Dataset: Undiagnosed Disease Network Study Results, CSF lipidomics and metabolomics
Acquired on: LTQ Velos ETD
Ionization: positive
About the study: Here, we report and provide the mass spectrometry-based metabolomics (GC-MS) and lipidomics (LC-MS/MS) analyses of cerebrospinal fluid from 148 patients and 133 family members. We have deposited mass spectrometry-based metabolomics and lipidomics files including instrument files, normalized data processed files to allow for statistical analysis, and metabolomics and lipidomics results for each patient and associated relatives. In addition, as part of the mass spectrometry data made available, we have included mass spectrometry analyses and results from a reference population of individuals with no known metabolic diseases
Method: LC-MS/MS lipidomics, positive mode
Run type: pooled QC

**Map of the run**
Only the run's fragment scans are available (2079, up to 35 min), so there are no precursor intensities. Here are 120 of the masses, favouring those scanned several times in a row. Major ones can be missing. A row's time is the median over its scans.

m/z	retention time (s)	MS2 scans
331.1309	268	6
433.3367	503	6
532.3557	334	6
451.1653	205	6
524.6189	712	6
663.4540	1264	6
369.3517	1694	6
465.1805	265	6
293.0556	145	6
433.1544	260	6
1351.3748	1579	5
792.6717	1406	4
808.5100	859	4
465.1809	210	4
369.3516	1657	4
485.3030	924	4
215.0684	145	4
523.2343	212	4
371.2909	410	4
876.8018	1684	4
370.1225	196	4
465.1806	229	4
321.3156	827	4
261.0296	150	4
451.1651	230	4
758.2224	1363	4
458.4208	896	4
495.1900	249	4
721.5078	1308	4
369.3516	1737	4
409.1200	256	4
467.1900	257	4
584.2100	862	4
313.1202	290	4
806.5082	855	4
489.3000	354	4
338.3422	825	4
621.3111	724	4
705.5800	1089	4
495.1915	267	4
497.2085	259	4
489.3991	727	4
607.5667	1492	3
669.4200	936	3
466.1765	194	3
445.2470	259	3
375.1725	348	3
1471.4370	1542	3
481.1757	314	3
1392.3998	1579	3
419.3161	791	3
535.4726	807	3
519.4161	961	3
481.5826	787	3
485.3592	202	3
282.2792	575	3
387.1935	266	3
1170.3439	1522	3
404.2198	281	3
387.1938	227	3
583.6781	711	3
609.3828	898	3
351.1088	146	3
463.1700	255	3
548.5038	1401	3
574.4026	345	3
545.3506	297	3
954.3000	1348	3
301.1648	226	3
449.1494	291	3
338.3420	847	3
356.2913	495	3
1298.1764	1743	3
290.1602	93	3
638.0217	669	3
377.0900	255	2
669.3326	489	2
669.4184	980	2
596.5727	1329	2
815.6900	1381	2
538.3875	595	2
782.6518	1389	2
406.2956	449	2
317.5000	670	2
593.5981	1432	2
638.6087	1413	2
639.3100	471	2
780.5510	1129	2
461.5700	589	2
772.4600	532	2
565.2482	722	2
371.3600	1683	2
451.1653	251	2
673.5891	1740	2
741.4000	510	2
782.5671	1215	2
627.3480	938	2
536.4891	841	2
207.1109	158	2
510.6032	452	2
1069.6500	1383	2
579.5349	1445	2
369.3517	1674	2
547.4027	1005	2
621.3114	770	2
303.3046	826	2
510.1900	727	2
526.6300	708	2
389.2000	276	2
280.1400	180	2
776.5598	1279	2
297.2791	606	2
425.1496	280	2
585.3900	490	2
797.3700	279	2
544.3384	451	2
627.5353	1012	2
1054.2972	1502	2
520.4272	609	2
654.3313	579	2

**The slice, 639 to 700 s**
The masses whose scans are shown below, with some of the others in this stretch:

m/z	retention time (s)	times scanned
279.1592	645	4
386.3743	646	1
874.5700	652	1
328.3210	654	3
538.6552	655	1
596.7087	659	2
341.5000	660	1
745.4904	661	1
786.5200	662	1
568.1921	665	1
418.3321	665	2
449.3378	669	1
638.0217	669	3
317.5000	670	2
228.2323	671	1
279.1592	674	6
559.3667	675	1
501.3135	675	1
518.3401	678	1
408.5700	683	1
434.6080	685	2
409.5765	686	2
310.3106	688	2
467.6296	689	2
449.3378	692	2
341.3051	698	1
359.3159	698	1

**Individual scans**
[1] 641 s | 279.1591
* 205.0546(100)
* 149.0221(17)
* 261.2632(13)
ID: Ion formula C16H23O4+; adduct and structure open. A better scan would help confirm this. Some main peaks are unassigned, so the spectrum may be mixed.

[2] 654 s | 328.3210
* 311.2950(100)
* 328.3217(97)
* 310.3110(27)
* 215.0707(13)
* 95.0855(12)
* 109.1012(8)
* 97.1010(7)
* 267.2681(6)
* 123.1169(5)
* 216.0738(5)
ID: Likely NAE 18:0, CCCCCCCCCCCCCCCCCC(=O)NCCO or a close isomer (C20H41NO2, [M+H]+). Likely class: Organonitrogen compounds.
Peak assignments:
m/z 95.0855 C7H11+
m/z 97.1010 C7H13+
m/z 109.1012 C8H13+
m/z 123.1169 C9H15+
m/z 267.2681 C18H35O+ (C2H7NO lost)
m/z 310.3110 C20H40NO+ (H2O lost)
m/z 311.2950 C20H39O2+ (NH3 lost)
m/z 328.3217 C20H42NO2+ (precursor)

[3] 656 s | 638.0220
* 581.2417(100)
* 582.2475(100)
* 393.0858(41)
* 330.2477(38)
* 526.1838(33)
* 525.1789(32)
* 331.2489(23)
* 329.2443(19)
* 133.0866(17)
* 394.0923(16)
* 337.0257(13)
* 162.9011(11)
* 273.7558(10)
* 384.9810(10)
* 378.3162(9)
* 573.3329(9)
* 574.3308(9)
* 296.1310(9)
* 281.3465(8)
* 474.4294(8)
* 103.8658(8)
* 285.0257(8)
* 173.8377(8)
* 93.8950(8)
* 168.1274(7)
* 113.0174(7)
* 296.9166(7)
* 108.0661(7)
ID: Low-mass fragments fit 133.0866 C6H13O3+, 108.0661 C3H10NO3+.

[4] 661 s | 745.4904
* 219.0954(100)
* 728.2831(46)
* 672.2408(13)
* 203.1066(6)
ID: Best ion formula, uncertain: C44H65N4O6+. Another ion of the same compound would help confirm this.

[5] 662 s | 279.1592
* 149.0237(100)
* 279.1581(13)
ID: Tentatively Dibutyl phthalate, CCCCOC(=O)c1ccccc1C(=O)OCCCC or a related isomer (C16H22O4, [M+H]+). Likely class: Benzene and substituted derivatives.
Peak assignments:
m/z 149.0237 C8H5O3+
m/z 279.1581 C16H23O4+ (precursor)

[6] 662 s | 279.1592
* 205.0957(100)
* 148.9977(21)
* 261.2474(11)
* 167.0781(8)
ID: Ion formula C16H23O4+; adduct and structure open. A better scan would help confirm this. Some main peaks are unassigned, so the spectrum may be mixed.

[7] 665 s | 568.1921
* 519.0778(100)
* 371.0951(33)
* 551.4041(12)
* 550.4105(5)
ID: Likely siloxane background ion. A better scan would help confirm this.

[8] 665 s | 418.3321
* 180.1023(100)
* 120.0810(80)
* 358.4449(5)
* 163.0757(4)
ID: C26H44NO3+; most likely C26H43NO3 as [M+H]+. No structure assigned. Likely class: Carboxylic acids and derivatives.
Ranked candidates for C26H43NO3 [M+H]+:
0.24 methyl (2S)-2-(hexadecanoylamino)-3-phenylpropanoate, CCCCCCCCCCCCCCCC(=O)NC(Cc1ccccc1)C(=O)OC (in silico)
0.76 not listed
Peak assignments:
m/z 120.0810 C8H10N+
m/z 163.0757 C10H11O2+
m/z 180.1023 C10H14NO2+

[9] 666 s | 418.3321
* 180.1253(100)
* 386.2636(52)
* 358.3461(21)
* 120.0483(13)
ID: C26H44NO3+; most likely C26H43NO3 as [M+H]+. No structure assigned. Some main peaks are unassigned, so the spectrum may be mixed.

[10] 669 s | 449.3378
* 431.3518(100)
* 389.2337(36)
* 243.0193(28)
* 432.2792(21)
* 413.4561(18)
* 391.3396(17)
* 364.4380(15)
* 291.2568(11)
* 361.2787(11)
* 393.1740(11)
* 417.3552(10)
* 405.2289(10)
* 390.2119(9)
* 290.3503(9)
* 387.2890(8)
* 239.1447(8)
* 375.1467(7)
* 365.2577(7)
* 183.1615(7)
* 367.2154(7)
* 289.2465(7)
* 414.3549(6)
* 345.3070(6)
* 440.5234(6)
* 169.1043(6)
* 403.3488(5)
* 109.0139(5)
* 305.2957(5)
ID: Best ion formula, uncertain: C26H45N2O4+. A better scan would help confirm this.

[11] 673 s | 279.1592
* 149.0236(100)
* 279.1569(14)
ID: C16H23O4+; most likely C16H22O4 as [M+H]+. No structure assigned. Likely class: Benzene and substituted derivatives. A better scan would help confirm this.
Ranked candidates for C16H22O4 [M+H]+:
0.47 Dibutyl phthalate, CCCCOC(=O)c1ccccc1C(=O)OCCCC
0.05 Diisobutyl phthalate, CC(C)COC(=O)c1ccccc1C(=O)OCC(C)C
0.04 Octyl hydrogen phthalate, CCCCCCCCOC(=O)c1ccccc1C(=O)O
0.44 not listed
Peak assignments:
m/z 149.0236 C8H5O3+
m/z 279.1569 C16H23O4+ (precursor)

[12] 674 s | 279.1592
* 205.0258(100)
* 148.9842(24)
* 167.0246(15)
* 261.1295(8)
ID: Best ion formula, uncertain: C16H23O4+. Some main peaks are unassigned, so the spectrum may be mixed.

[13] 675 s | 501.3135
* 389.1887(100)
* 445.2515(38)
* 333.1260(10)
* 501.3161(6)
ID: C30H46O4P+; most likely C30H45O4P as [M+H]+. No structure assigned.
Ranked candidates for C30H45O4P [M+H]+:
0.22 CC1c2cc(C(C)(C)C)cc(C(C)(C)C)c2OP(=O)(O)Oc2c1cc(C(C)(C)C)cc2C(C)(C)C
0.06 Cc1c(C(C)(C)C)cc(C(C)(C)C)c2c1-c1c(C)c(C(C)(C)C)cc(C(C)(C)C)c1OP(=O)(O)O2
0.04 CC(C)(C)c1cc2c(c(C(C)(C)C)c1)OP(=O)(O)Oc1c(cc(C(C)(C)C)cc1C(C)(C)C)CC2
0.68 not listed
Peak assignments:
m/z 333.1260 C18H22O4P+
m/z 389.1887 C22H30O4P+
m/z 445.2515 C26H38O4P+ (C4H8 lost)
m/z 501.3161 C30H46O4P+ (precursor)

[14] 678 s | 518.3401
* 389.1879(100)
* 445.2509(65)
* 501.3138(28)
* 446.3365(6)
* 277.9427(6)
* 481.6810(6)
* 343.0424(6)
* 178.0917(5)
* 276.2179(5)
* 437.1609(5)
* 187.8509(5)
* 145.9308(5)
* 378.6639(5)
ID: Appears at about the same time as scan 13, and together they fit one molecule, C30H45O4P, as [M+H]+ there and [M+NH4]+ here. That would make the ion C30H49NO4P+.
Peak assignments:
m/z 389.1879 C22H30O4P+
m/z 445.2509 C26H38O4P+ (C4H11N lost)
m/z 501.3138 C30H46O4P+ (NH3 lost)

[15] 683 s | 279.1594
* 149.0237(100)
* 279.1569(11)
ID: Tentatively Dibutyl phthalate, CCCCOC(=O)c1ccccc1C(=O)OCCCC or a related isomer (C16H22O4, [M+H]+). Likely class: Benzene and substituted derivatives.
Peak assignments:
m/z 149.0237 C8H5O3+
m/z 279.1569 C16H23O4+ (precursor)

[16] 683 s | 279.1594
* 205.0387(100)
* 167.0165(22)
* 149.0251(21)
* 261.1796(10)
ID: Ion formula C16H23O4+; adduct and structure open. A better scan would help confirm this. Some main peaks are unassigned, so the spectrum may be mixed.

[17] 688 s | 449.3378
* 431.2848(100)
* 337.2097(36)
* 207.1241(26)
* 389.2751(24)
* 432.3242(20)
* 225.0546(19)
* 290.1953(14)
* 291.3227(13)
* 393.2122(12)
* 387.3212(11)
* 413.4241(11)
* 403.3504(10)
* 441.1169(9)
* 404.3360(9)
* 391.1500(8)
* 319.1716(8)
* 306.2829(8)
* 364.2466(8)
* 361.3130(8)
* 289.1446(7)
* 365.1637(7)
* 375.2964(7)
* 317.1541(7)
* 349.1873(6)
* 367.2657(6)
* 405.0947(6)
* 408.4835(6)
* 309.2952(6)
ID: Best ion formula, uncertain: C26H45N2O4+. A better scan would help confirm this.

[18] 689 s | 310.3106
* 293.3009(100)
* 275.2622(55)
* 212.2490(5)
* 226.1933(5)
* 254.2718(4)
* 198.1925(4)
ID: Best ion formula, uncertain: C20H40NO+. Some main peaks are unassigned, so the spectrum may be mixed.

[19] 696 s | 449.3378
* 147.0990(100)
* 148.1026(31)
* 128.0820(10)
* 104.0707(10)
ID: Best ion formula, uncertain: C26H45N2O4+. A better scan would help confirm this. Some main peaks are unassigned, so the spectrum may be mixed.

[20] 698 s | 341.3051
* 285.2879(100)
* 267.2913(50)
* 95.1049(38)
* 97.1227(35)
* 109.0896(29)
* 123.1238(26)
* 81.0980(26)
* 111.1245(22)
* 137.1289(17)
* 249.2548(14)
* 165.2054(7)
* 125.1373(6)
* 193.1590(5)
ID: Best ion formula, uncertain: C21H41O3+. A better scan would help confirm this.

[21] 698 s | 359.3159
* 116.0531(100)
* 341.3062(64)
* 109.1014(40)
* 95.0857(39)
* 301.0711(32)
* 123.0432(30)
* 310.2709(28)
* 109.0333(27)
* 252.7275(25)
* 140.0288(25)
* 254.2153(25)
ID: Ion formula C21H43O4+; adduct and structure open. A better scan would help confirm this.

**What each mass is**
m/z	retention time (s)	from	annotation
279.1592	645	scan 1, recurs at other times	probably C16H23O4+ (the spectrum may be mixed) (perhaps background, or a peak's tail)
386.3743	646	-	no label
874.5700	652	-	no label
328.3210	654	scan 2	likely NAE 18:0 or an isomer, C20H41NO2 [M+H]+
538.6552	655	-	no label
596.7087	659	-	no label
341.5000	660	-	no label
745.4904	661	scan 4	tentatively C44H65N4O6+
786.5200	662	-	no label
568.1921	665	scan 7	probably a siloxane background ion
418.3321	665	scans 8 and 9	probably C26H43NO3 [M+H]+
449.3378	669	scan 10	tentatively C26H45N2O4+
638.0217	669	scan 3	no label
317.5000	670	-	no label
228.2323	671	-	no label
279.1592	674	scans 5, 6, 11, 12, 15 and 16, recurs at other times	tentatively Dibutyl phthalate or an isomer, C16H22O4 [M+H]+, usually a lab contaminant (perhaps background, or a peak's tail)
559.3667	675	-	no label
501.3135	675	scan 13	probably C30H45O4P [M+H]+
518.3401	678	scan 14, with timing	probably [M+NH4]+ of the molecule that gives 501.3135 (C30H45O4P)
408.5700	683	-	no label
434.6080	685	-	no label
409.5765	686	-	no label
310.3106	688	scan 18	tentatively C20H40NO+ (the spectrum may be mixed)
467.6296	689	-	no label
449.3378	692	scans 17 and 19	tentatively C26H45N2O4+
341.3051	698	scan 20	tentatively C21H41O3+
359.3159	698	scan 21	probably C21H43O4+

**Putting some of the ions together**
- At 675 s, 2 masses probably come from one molecule, C30H45O4P: 501.3135 [M+H]+ and 518.3401 [M+NH4]+.